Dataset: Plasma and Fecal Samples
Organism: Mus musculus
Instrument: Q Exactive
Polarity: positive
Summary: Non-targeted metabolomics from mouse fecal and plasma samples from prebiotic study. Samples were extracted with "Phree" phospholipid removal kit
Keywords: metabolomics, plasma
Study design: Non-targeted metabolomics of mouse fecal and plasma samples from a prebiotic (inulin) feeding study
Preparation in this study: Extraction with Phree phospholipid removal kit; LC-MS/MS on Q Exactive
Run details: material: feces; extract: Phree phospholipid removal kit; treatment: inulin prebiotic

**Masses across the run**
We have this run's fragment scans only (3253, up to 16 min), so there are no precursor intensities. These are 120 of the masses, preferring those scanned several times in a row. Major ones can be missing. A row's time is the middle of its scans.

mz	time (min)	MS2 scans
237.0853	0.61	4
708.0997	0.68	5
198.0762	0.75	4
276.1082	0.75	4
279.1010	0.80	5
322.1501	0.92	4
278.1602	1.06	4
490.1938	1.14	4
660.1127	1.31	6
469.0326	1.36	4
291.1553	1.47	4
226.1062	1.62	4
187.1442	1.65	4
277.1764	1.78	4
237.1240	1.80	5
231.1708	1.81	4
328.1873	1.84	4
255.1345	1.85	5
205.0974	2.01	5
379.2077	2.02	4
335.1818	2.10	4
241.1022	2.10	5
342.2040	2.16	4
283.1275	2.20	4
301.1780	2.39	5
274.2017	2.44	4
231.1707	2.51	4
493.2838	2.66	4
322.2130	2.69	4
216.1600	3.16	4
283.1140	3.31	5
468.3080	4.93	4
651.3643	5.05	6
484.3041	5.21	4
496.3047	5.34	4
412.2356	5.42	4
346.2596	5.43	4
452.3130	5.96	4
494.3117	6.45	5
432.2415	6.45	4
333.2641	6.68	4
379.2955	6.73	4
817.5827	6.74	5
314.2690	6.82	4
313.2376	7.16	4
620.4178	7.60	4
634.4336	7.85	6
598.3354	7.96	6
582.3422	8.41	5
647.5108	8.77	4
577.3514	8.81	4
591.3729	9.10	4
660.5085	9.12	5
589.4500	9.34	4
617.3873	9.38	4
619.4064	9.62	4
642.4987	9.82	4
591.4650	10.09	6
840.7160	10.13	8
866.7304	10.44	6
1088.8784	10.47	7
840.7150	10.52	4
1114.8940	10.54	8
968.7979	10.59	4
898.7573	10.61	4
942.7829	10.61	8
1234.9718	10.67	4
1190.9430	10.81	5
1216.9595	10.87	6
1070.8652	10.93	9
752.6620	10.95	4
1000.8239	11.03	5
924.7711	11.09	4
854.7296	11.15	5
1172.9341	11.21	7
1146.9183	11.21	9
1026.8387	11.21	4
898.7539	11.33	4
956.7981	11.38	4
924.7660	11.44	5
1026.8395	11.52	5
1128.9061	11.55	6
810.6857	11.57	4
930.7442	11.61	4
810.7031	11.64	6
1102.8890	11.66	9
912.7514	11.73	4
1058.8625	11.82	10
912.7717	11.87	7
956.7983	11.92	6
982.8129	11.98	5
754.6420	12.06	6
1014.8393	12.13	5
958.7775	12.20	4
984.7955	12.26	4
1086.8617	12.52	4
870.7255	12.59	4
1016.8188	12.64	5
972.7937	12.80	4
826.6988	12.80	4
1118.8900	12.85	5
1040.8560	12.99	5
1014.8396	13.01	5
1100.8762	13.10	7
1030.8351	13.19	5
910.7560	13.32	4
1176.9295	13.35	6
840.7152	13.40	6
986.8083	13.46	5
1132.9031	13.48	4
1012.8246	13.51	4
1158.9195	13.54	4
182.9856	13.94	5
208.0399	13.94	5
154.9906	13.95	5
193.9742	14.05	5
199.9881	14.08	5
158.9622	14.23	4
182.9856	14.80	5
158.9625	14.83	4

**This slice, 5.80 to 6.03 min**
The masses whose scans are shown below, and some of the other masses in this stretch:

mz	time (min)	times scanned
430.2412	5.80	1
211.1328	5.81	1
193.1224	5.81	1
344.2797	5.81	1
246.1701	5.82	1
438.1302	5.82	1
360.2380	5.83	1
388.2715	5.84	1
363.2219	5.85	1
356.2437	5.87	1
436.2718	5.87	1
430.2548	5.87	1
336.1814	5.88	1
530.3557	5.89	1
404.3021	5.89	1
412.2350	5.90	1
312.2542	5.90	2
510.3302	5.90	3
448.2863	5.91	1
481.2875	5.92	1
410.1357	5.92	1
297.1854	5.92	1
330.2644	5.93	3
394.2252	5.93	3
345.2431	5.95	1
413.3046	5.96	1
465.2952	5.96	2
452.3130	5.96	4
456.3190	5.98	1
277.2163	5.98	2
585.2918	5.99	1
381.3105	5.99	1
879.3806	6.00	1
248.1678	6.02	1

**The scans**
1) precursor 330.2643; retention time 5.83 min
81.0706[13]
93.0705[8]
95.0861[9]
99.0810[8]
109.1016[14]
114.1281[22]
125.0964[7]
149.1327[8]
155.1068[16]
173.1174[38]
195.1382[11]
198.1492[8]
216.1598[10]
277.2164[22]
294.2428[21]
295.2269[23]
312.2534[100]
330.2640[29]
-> Ion formula C18H36NO4+; adduct and structure open.
Peak assignments:
  330.2640 = precursor
  312.2534 = C18H34NO3+ (loss of H2O)
  295.2269 = C18H31O3+ (loss of H2O + NH3)
  294.2428 = C18H32NO2+ (loss of 2 H2O)
  277.2164 = C18H29O2+ (loss of 2 H2O + NH3)
  216.1598 = C11H22NO3+
  198.1492 = C11H20NO2+
  173.1174 = C9H17O3+
  155.1068 = C9H15O2+
  149.1327 = C11H17+
  125.0964 = C8H13O+
  114.1281 = C7H16N+
  109.1016 = C8H13+
  99.0810 = C6H11O+
  95.0861 = C7H11+
  93.0705 = C7H9+
  81.0706 = C6H9+

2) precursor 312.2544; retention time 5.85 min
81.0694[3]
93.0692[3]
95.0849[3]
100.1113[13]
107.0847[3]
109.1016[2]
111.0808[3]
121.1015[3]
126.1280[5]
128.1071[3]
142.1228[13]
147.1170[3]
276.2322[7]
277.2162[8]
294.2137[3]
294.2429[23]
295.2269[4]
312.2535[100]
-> Ion formula C18H34NO3+; adduct and structure open.
Peak assignments:
  312.2535 = precursor
  295.2269 = C18H31O3+ (loss of NH3)
  294.2429 = C18H32NO2+ (loss of H2O)
  277.2162 = C18H29O2+ (loss of H2O + NH3)
  276.2322 = C18H30NO+ (loss of 2 H2O)
  147.1170 = C11H15+
  142.1228 = C8H16NO+
  128.1071 = C7H14NO+
  126.1280 = C8H16N+
  111.0808 = C7H11O+
  109.1016 = C8H13+
  100.1113 = C6H14N+
  95.0849 = C7H11+
  93.0692 = C7H9+
  81.0694 = C6H9+

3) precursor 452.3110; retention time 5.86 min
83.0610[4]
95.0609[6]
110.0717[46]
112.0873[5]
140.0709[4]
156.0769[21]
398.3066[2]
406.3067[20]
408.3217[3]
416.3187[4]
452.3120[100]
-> C24H42N3O5+; most likely C24H41N3O5 as [M+H]+. No structure assigned. Class: Carboxylic acids and derivatives.
Peak assignments:
  452.3120 = precursor
  408.3217 = C23H42N3O3+ (loss of CO2)
  406.3067 = C23H40N3O3+ (loss of CH2O2)
  156.0769 = C6H10N3O2+
  140.0709 = C7H10NO2+
  112.0873 = C5H10N3+
  110.0717 = C5H8N3+
  95.0609 = C5H7N2+
  83.0610 = C4H7N2+
Chance of each structure for C24H41N3O5 [M+H]+:
  O=C(O)CCCCCCCCCCCCCCCCC(=O)NC(Cc1cnc[nH]1)C(=O)O (in silico) 0.09
  O=C(CCCCCCCC1OC1CCCCCCCCO)NC(Cc1cnc[nH]1)C(=O)O (in silico) 0.05
  other 0.86

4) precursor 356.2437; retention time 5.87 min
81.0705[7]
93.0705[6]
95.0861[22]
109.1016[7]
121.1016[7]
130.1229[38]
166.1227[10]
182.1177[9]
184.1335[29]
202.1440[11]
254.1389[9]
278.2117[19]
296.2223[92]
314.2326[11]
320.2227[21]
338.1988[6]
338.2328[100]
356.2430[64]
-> Ion formula C19H34NO5+; adduct and structure open.
Peak assignments:
  356.2430 = precursor
  338.2328 = C19H32NO4+ (loss of H2O)
  320.2227 = C19H30NO3+ (loss of 2 H2O)
  314.2326 = C17H32NO4+ (loss of C2H2O)
  296.2223 = C17H30NO3+ (loss of C2H4O2)
  278.2117 = C17H28NO2+ (loss of C2H6O3)
  254.1389 = C13H20NO4+
  202.1440 = C10H20NO3+
  184.1335 = C10H18NO2+
  182.1177 = C10H16NO2+
  166.1227 = C10H16NO+
  130.1229 = C7H16NO+
  109.1016 = C8H13+
  95.0861 = C7H11+
  93.0705 = C7H9+
  81.0705 = C6H9+

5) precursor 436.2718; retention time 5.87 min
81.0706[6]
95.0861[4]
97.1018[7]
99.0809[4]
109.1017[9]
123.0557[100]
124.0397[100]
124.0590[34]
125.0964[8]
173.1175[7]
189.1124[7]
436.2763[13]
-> Low-mass fragments fit 125.0964 C8H13O+, 124.0397 C6H6NO2+, 123.0557 C6H7N2O+, 109.1017 C8H13+, 97.1018 C7H13+, 81.0706 C6H9+. No confident formula. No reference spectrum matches.

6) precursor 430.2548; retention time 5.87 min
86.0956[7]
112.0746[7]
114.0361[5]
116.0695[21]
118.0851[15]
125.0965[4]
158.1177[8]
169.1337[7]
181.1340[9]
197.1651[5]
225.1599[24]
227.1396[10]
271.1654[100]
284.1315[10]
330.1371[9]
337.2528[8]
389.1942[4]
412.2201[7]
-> Ion formula probably C23H37NNaO5+. Another ion of the same compound would help confirm this.

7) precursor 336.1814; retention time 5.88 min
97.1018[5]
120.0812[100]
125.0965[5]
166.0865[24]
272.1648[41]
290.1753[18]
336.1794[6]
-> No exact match. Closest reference: 3-hydroxynonanoyl phenylalanine, CCCCCCC(O)CC(=O)NC(Cc1ccccc1)C(=O)O ([M+H]+ 322.2013), shifted by +13.9793 (+O -H2). 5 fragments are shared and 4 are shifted. Formula C18H25NO5, [M+H]+. Most simply CH2 oxidized to a carbonyl, position undetermined. The link is tentative.
Peak assignments:
  336.1794 = precursor
  290.1753 = C17H24NO3+ (loss of CH2O2)
  272.1648 = C17H22NO2+ (loss of CH2O2 + H2O)
  166.0865 = C9H12NO2+
  125.0965 = C8H13O+
  120.0812 = C8H10N+
  97.1018 = C7H13+

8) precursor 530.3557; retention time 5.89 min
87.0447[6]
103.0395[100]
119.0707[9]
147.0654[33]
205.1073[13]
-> Low-mass fragments fit 119.0707 C5H11O3+, 103.0395 C4H7O3+, 87.0447 C4H7O2+. Tentative formulas, best first: C24H52NO11+ 0.09. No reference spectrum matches.

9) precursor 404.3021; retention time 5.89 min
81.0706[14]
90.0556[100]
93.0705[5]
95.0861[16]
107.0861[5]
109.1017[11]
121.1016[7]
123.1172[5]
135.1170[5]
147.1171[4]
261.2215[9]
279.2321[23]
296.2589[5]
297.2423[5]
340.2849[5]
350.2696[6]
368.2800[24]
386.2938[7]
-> C21H42NO6+; most likely C21H41NO6 as [M+H]+. No structure assigned. Class: Carboxylic acids and derivatives.
Peak assignments:
  368.2800 = C21H38NO4+ (loss of 2 H2O)
  350.2696 = C21H36NO3+ (loss of 3 H2O)
  340.2849 = C20H38NO3+ (loss of CH2O2 + H2O)
  297.2423 = C18H33O3+
  296.2589 = C18H34NO2+
  279.2321 = C18H31O2+
  261.2215 = C18H29O+
  147.1171 = C11H15+
  135.1170 = C10H15+
  123.1172 = C9H15+
  109.1017 = C8H13+
  107.0861 = C8H11+
  95.0861 = C7H11+
  93.0705 = C7H9+
  90.0556 = C3H8NO2+
  81.0706 = C6H9+

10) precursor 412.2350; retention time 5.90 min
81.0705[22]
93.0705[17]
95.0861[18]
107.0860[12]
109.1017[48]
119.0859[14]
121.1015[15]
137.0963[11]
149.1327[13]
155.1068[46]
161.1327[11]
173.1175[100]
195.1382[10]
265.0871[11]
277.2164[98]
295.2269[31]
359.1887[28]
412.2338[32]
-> C18H38NO7S+; most likely C18H34O7S as [M+NH4]+. No structure assigned.
Peak assignments:
  412.2338 = precursor
  359.1887 = C18H31O5S+ (loss of 2 H2O + NH3)
  195.1382 = C12H19O2+
  173.1175 = C9H17O3+
  161.1327 = C12H17+
  155.1068 = C9H15O2+
  149.1327 = C11H17+
  137.0963 = C9H13O+
  119.0859 = C9H11+
  109.1017 = C8H13+
  107.0860 = C8H11+
  95.0861 = C7H11+
  93.0705 = C7H9+
  81.0705 = C6H9+

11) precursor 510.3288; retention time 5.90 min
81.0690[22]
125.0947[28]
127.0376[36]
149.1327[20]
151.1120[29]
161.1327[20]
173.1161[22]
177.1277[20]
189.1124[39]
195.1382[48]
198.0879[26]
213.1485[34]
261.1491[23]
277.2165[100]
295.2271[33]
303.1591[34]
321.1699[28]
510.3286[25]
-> C24H48NO10+; most likely C24H44O10 as [M+NH4]+. No structure assigned.
Peak assignments:
  510.3286 = precursor
  277.2165 = C18H29O2+
  261.1491 = C16H21O3+
  213.1485 = C12H21O3+
  195.1382 = C12H19O2+
  189.1124 = C9H17O4+
  177.1277 = C12H17O+
  161.1327 = C12H17+
  151.1120 = C10H15O+
  149.1327 = C11H17+

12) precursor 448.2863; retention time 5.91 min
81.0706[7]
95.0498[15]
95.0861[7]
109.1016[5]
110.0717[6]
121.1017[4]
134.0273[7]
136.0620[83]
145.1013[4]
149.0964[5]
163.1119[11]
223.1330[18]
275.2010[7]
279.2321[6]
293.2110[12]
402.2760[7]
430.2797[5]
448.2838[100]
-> Low-mass fragments fit 149.0964 C10H13O+, 136.0620 C5H6N5+, 109.1016 C8H13+, 95.0861 C7H11+, 95.0498 C6H7O+, 81.0706 C6H9+. No confident formula. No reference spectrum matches.

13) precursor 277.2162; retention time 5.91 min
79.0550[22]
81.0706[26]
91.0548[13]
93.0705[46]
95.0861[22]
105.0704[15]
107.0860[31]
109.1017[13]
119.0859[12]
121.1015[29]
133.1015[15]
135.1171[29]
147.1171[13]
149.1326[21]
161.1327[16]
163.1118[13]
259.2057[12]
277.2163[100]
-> Ion formula C18H29O2+; adduct and structure open.
Peak assignments:
  277.2163 = precursor
  259.2057 = C18H27O+ (loss of H2O)
  163.1118 = C11H15O+
  161.1327 = C12H17+
  149.1326 = C11H17+
  147.1171 = C11H15+
  135.1171 = C10H15+
  133.1015 = C10H13+
  119.0859 = C9H11+
  109.1017 = C8H13+
  107.0860 = C8H11+
  105.0704 = C8H9+
  95.0861 = C7H11+
  93.0705 = C7H9+
  91.0548 = C7H7+
  81.0706 = C6H9+
  79.0550 = C6H7+

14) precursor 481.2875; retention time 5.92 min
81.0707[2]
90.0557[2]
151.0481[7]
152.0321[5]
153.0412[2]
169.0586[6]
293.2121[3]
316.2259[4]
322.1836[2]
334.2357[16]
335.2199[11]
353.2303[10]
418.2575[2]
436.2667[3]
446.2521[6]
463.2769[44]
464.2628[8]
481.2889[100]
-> C23H42N2NaO7+; most likely C23H42N2O7 as [M+Na]+. No structure assigned. Class: Carboxylic acids and derivatives.
Peak assignments:
  481.2889 = precursor
  464.2628 = C23H39NNaO7+ (loss of NH3)
  463.2769 = C23H40N2NaO6+ (loss of H2O)
  436.2667 = C22H39NNaO6+ (loss of CH3NO)
  418.2575 = C22H37NNaO5+ (loss of CH5NO2)
  334.2357 = C18H33NNaO3+
  316.2259 = C18H31NNaO2+
  293.2121 = C18H29O3+
  169.0586 = C5H10N2NaO3+
  152.0321 = C5H7NNaO3+
  151.0481 = C5H8N2NaO2+
  90.0557 = C3H8NO2+
  81.0707 = C6H9+

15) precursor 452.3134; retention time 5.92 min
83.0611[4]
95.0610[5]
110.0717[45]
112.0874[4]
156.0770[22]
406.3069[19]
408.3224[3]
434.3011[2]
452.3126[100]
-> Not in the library, but it fragments like FA 14:1 amide of histidine offset by +88.0524 = +C4H8O2. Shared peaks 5, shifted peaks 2. That gives C24H41N3O5 ([M+H]+). Treat the relationship as a lead only.
Peak assignments:
  452.3126 = precursor
  434.3011 = C24H40N3O4+ (loss of H2O)
  406.3069 = C23H40N3O3+ (loss of CH2O2)
  156.0770 = C6H10N3O2+
  110.0717 = C5H8N3+
  95.0610 = C5H7N2+
  83.0611 = C4H7N2+

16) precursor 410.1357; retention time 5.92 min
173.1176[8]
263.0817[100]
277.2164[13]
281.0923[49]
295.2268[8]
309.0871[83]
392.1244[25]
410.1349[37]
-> C21H20N3O6+; most likely C21H19N3O6 as [M+H]+. No structure assigned.
Peak assignments:
  410.1349 = precursor
  392.1244 = C21H18N3O5+ (loss of H2O)
  309.0871 = C17H13N2O4+
  281.0923 = C16H13N2O3+
  263.0817 = C16H11N2O2+
Chance of each structure for C21H19N3O6 [M+H]+:
  CC(O)C(NC(=O)c1cc2c([nH]c3ccccc32)c(-c2ccc(CO)o2)n1)C(=O)O (in silico) 0.15
  other 0.85

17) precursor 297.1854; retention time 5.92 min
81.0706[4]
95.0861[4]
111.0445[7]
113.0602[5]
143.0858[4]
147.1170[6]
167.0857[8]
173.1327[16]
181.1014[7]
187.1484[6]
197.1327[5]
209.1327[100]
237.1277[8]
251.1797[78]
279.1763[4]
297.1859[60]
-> C20H25O2+; most likely C20H24O2 as [M+H]+. No structure assigned.
Peak assignments:
  297.1859 = precursor
  279.1763 = C20H23O+ (loss of H2O)
  251.1797 = C19H23+ (loss of CH2O2)
  237.1277 = C17H17O+ (loss of C3H8O)
  209.1327 = C16H17+ (loss of C4H8O2)
  197.1327 = C15H17+
  187.1484 = C14H19+
  181.1014 = C14H13+
  173.1327 = C13H17+
  167.0857 = C13H11+
  147.1170 = C11H15+
  143.0858 = C11H11+
  113.0602 = C6H9O2+
  111.0445 = C6H7O2+
  95.0861 = C7H11+
  81.0706 = C6H9+
Chance of each structure for C20H24O2 [M+H]+:
  CC(C)c1ccc2c(c1)CCC1C3=C(CCC21C)C(=O)OC3 0.44
  other 0.56

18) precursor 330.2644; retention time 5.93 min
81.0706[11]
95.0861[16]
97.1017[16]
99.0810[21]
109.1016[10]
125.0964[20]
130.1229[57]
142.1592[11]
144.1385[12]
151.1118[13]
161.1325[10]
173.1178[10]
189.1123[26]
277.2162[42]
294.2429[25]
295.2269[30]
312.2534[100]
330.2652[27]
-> Ion formula C18H36NO4+; adduct and structure open.
Peak assignments:
  330.2652 = precursor
  312.2534 = C18H34NO3+ (loss of H2O)
  295.2269 = C18H31O3+ (loss of H2O + NH3)
  294.2429 = C18H32NO2+ (loss of 2 H2O)
  277.2162 = C18H29O2+ (loss of 2 H2O + NH3)
  189.1123 = C9H17O4+
  173.1178 = C9H17O3+
  161.1325 = C12H17+
  151.1118 = C10H15O+
  144.1385 = C8H18NO+
  142.1592 = C9H20N+
  130.1229 = C7H16NO+
  125.0964 = C8H13O+
  109.1016 = C8H13+
  99.0810 = C6H11O+
  97.1017 = C7H13+
  95.0861 = C7H11+
  81.0706 = C6H9+

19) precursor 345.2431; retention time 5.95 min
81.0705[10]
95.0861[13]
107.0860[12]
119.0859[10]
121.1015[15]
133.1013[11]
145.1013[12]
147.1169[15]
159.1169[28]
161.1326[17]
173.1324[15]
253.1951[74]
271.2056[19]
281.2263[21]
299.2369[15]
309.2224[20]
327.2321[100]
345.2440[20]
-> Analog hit: a known compound | CC1(C(=O)O)CCCC2(C)C1CCC13CC(CCC21)C1(CO)OC31 | [M+H-H2O]+ | delta +28.0313 | +C2H4. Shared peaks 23, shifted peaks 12. That gives C22H33O3+. Treat the relationship as a lead only.
Peak assignments:
  345.2440 = precursor
  327.2321 = C22H31O2+ (loss of H2O)
  309.2224 = C22H29O+ (loss of 2 H2O)
  299.2369 = C21H31O+ (loss of CH2O2)
  281.2263 = C21H29+ (loss of CH2O2 + H2O)
  271.2056 = C19H27O+ (loss of C3H6O2)
  253.1951 = C19H25+ (loss of C3H8O3)
  173.1324 = C13H17+
  161.1326 = C12H17+
  159.1169 = C12H15+
  147.1169 = C11H15+
  145.1013 = C11H13+
  133.1013 = C10H13+
  119.0859 = C9H11+
  107.0860 = C8H11+
  95.0861 = C7H11+
  81.0705 = C6H9+

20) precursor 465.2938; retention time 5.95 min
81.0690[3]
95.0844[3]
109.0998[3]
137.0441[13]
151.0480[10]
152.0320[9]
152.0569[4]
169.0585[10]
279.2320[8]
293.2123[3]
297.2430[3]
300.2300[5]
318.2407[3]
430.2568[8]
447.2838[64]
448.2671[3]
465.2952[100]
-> Mass differences fit H2O to 447.2838, H2O + NH3 to 430.2568. Tentative formulas, best first: C23H42N2NaO6+ 0.28; C20H41N4O8+ 0.14. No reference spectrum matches.

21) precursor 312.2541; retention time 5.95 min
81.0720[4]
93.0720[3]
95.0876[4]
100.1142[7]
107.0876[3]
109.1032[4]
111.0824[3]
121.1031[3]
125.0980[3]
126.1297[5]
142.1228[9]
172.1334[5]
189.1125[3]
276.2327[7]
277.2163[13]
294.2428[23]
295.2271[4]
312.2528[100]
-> Ion formula C18H34NO3+; adduct and structure open. Another ion of the same compound would help confirm this.
Peak assignments:
  312.2528 = precursor
  295.2271 = C18H31O3+ (loss of NH3)
  294.2428 = C18H32NO2+ (loss of H2O)
  277.2163 = C18H29O2+ (loss of H2O + NH3)
  276.2327 = C18H30NO+ (loss of 2 H2O)
  172.1334 = C9H18NO2+

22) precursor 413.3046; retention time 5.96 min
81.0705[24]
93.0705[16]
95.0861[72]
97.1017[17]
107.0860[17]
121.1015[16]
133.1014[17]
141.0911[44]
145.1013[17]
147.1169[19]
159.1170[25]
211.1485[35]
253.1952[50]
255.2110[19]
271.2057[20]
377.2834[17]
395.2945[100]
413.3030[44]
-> Ion formula C27H41O3+; adduct and structure open. Class: Steroids and steroid derivatives.
Peak assignments:
  413.3030 = precursor
  395.2945 = C27H39O2+ (loss of H2O)
  377.2834 = C27H37O+ (loss of 2 H2O)
  271.2057 = C19H27O+
  255.2110 = C19H27+
  253.1952 = C19H25+
  211.1485 = C16H19+
  159.1170 = C12H15+
  147.1169 = C11H15+
  145.1013 = C11H13+
  141.0911 = C8H13O2+
  133.1014 = C10H13+
  107.0860 = C8H11+
  97.1017 = C7H13+
  95.0861 = C7H11+
  93.0705 = C7H9+
  81.0705 = C6H9+

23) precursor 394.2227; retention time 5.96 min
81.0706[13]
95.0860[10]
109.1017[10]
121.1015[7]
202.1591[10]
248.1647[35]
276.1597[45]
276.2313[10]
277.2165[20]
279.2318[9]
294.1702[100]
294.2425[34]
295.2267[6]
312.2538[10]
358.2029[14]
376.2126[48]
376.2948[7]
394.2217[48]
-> C21H32NO6+; most likely C21H31NO6 as [M+H]+. No structure assigned.
Peak assignments:
  394.2217 = precursor
  376.2126 = C21H30NO5+ (loss of H2O)
  358.2029 = C21H28NO4+ (loss of 2 H2O)
  295.2267 = C18H31O3+ (loss of C3HNO3)
  294.2425 = C18H32NO2+ (loss of C3O4)
  294.1702 = C16H24NO4+
  279.2318 = C18H31O2+
  277.2165 = C18H29O2+
  276.1597 = C16H22NO3+
  248.1647 = C15H22NO2+
  202.1591 = C14H20N+
  109.1017 = C8H13+
  95.0860 = C7H11+
  81.0706 = C6H9+

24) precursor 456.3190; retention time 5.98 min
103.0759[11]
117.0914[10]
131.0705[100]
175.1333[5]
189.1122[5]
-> C21H46NO9+; most likely C21H42O9 as [M+NH4]+. No structure assigned. Class: Organooxygen compounds.
Peak assignments:
  189.1122 = C9H17O4+
  175.1333 = C9H19O3+
  131.0705 = C6H11O3+
  117.0914 = C6H13O2+
  103.0759 = C5H11O2+
Chance of each structure for C21H42O9 [M+NH4]+:
  CC(O)COC(C)COC(C)COC(C)COC(C)COC(C)COC(C)C(=O)O (in silico) 0.19
  CC(O)COC(C)COC(C)COC(C)COC(C)COC(C)COCCC(=O)O 0.08
  other 0.73

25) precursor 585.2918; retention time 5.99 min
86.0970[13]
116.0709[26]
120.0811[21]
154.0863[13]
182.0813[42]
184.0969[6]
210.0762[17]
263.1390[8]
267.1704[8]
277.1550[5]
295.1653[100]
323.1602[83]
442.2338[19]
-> C30H41N4O8+; most likely C30H40N4O8 as [M+H]+. No structure assigned.
Peak assignments:
  442.2338 = C24H32N3O5+
  323.1602 = C16H23N2O5+
  295.1653 = C15H23N2O4+
  277.1550 = C15H21N2O3+
  267.1704 = C14H23N2O3+
  263.1390 = C14H19N2O3+
  210.0762 = C10H12NO4+
  184.0969 = C9H14NO3+
  182.0813 = C9H12NO3+
  154.0863 = C8H12NO2+
  120.0811 = C8H10N+
  116.0709 = C5H10NO2+
  86.0970 = C5H12N+

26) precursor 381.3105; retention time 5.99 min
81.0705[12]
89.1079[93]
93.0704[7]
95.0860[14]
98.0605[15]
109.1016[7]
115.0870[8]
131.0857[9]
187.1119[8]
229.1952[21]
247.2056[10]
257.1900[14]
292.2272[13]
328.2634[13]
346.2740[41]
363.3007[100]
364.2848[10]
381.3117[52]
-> Ion formula C22H41N2O3+; adduct and structure open.
Peak assignments:
  381.3117 = precursor
  364.2848 = C22H38NO3+ (loss of NH3)
  363.3007 = C22H39N2O2+ (loss of H2O)
  346.2740 = C22H36NO2+ (loss of H2O + NH3)
  328.2634 = C22H34NO+ (loss of 2 H2O + NH3)
  292.2272 = C18H30NO2+ (loss of C4H11NO)
  247.2056 = C17H27O+
  187.1119 = C13H15O+
  131.0857 = C10H11+
  115.0870 = C5H11N2O+
  109.1016 = C8H13+
  98.0605 = C5H8NO+
  95.0860 = C7H11+
  93.0704 = C7H9+
  89.1079 = C4H13N2+
  81.0705 = C6H9+
Chance of each structure for C22H40N2O3 [M+H]+:
  CCCCCC(O)C=CC1CCC(=O)C1CCCCC(=O)NCCCCN (in silico) 0.17
  other 0.83

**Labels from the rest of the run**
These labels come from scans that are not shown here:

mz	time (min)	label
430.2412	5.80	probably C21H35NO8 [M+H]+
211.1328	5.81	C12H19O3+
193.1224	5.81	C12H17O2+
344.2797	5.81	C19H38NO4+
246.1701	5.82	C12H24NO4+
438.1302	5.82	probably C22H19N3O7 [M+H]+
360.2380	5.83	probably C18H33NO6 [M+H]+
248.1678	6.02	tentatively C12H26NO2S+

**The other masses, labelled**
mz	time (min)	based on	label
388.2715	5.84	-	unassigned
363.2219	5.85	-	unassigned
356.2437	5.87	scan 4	C19H34NO5+
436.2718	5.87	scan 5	unassigned
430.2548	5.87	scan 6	tentatively C23H37NNaO5+
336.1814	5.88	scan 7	probably C18H25NO5 [M+H]+
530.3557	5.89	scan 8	unassigned
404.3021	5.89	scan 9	probably C21H41NO6 [M+H]+
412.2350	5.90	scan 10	probably C18H34O7S [M+NH4]+
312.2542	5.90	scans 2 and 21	C18H34NO3+
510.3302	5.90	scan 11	probably C24H44O10 [M+NH4]+
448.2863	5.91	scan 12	unassigned
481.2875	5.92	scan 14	probably C23H42N2O7 [M+Na]+
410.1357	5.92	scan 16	probably C21H19N3O6 [M+H]+
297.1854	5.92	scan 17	probably C20H24O2 [M+H]+
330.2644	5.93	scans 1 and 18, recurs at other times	C18H36NO4+ (perhaps background, or a peak's tail)
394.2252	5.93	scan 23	probably C21H31NO6 [M+H]+
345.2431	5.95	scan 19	C22H33O3+
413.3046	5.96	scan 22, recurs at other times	C27H41O3+ (perhaps background, or a peak's tail)
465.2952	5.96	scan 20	unassigned
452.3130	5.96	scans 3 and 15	probably C24H41N3O5 [M+H]+
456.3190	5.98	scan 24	probably C21H42O9 [M+NH4]+
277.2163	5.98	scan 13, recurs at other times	C18H29O2+ (perhaps background, or a peak's tail)
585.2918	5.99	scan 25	probably C30H40N4O8 [M+H]+
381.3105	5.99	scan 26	C22H41N2O3+
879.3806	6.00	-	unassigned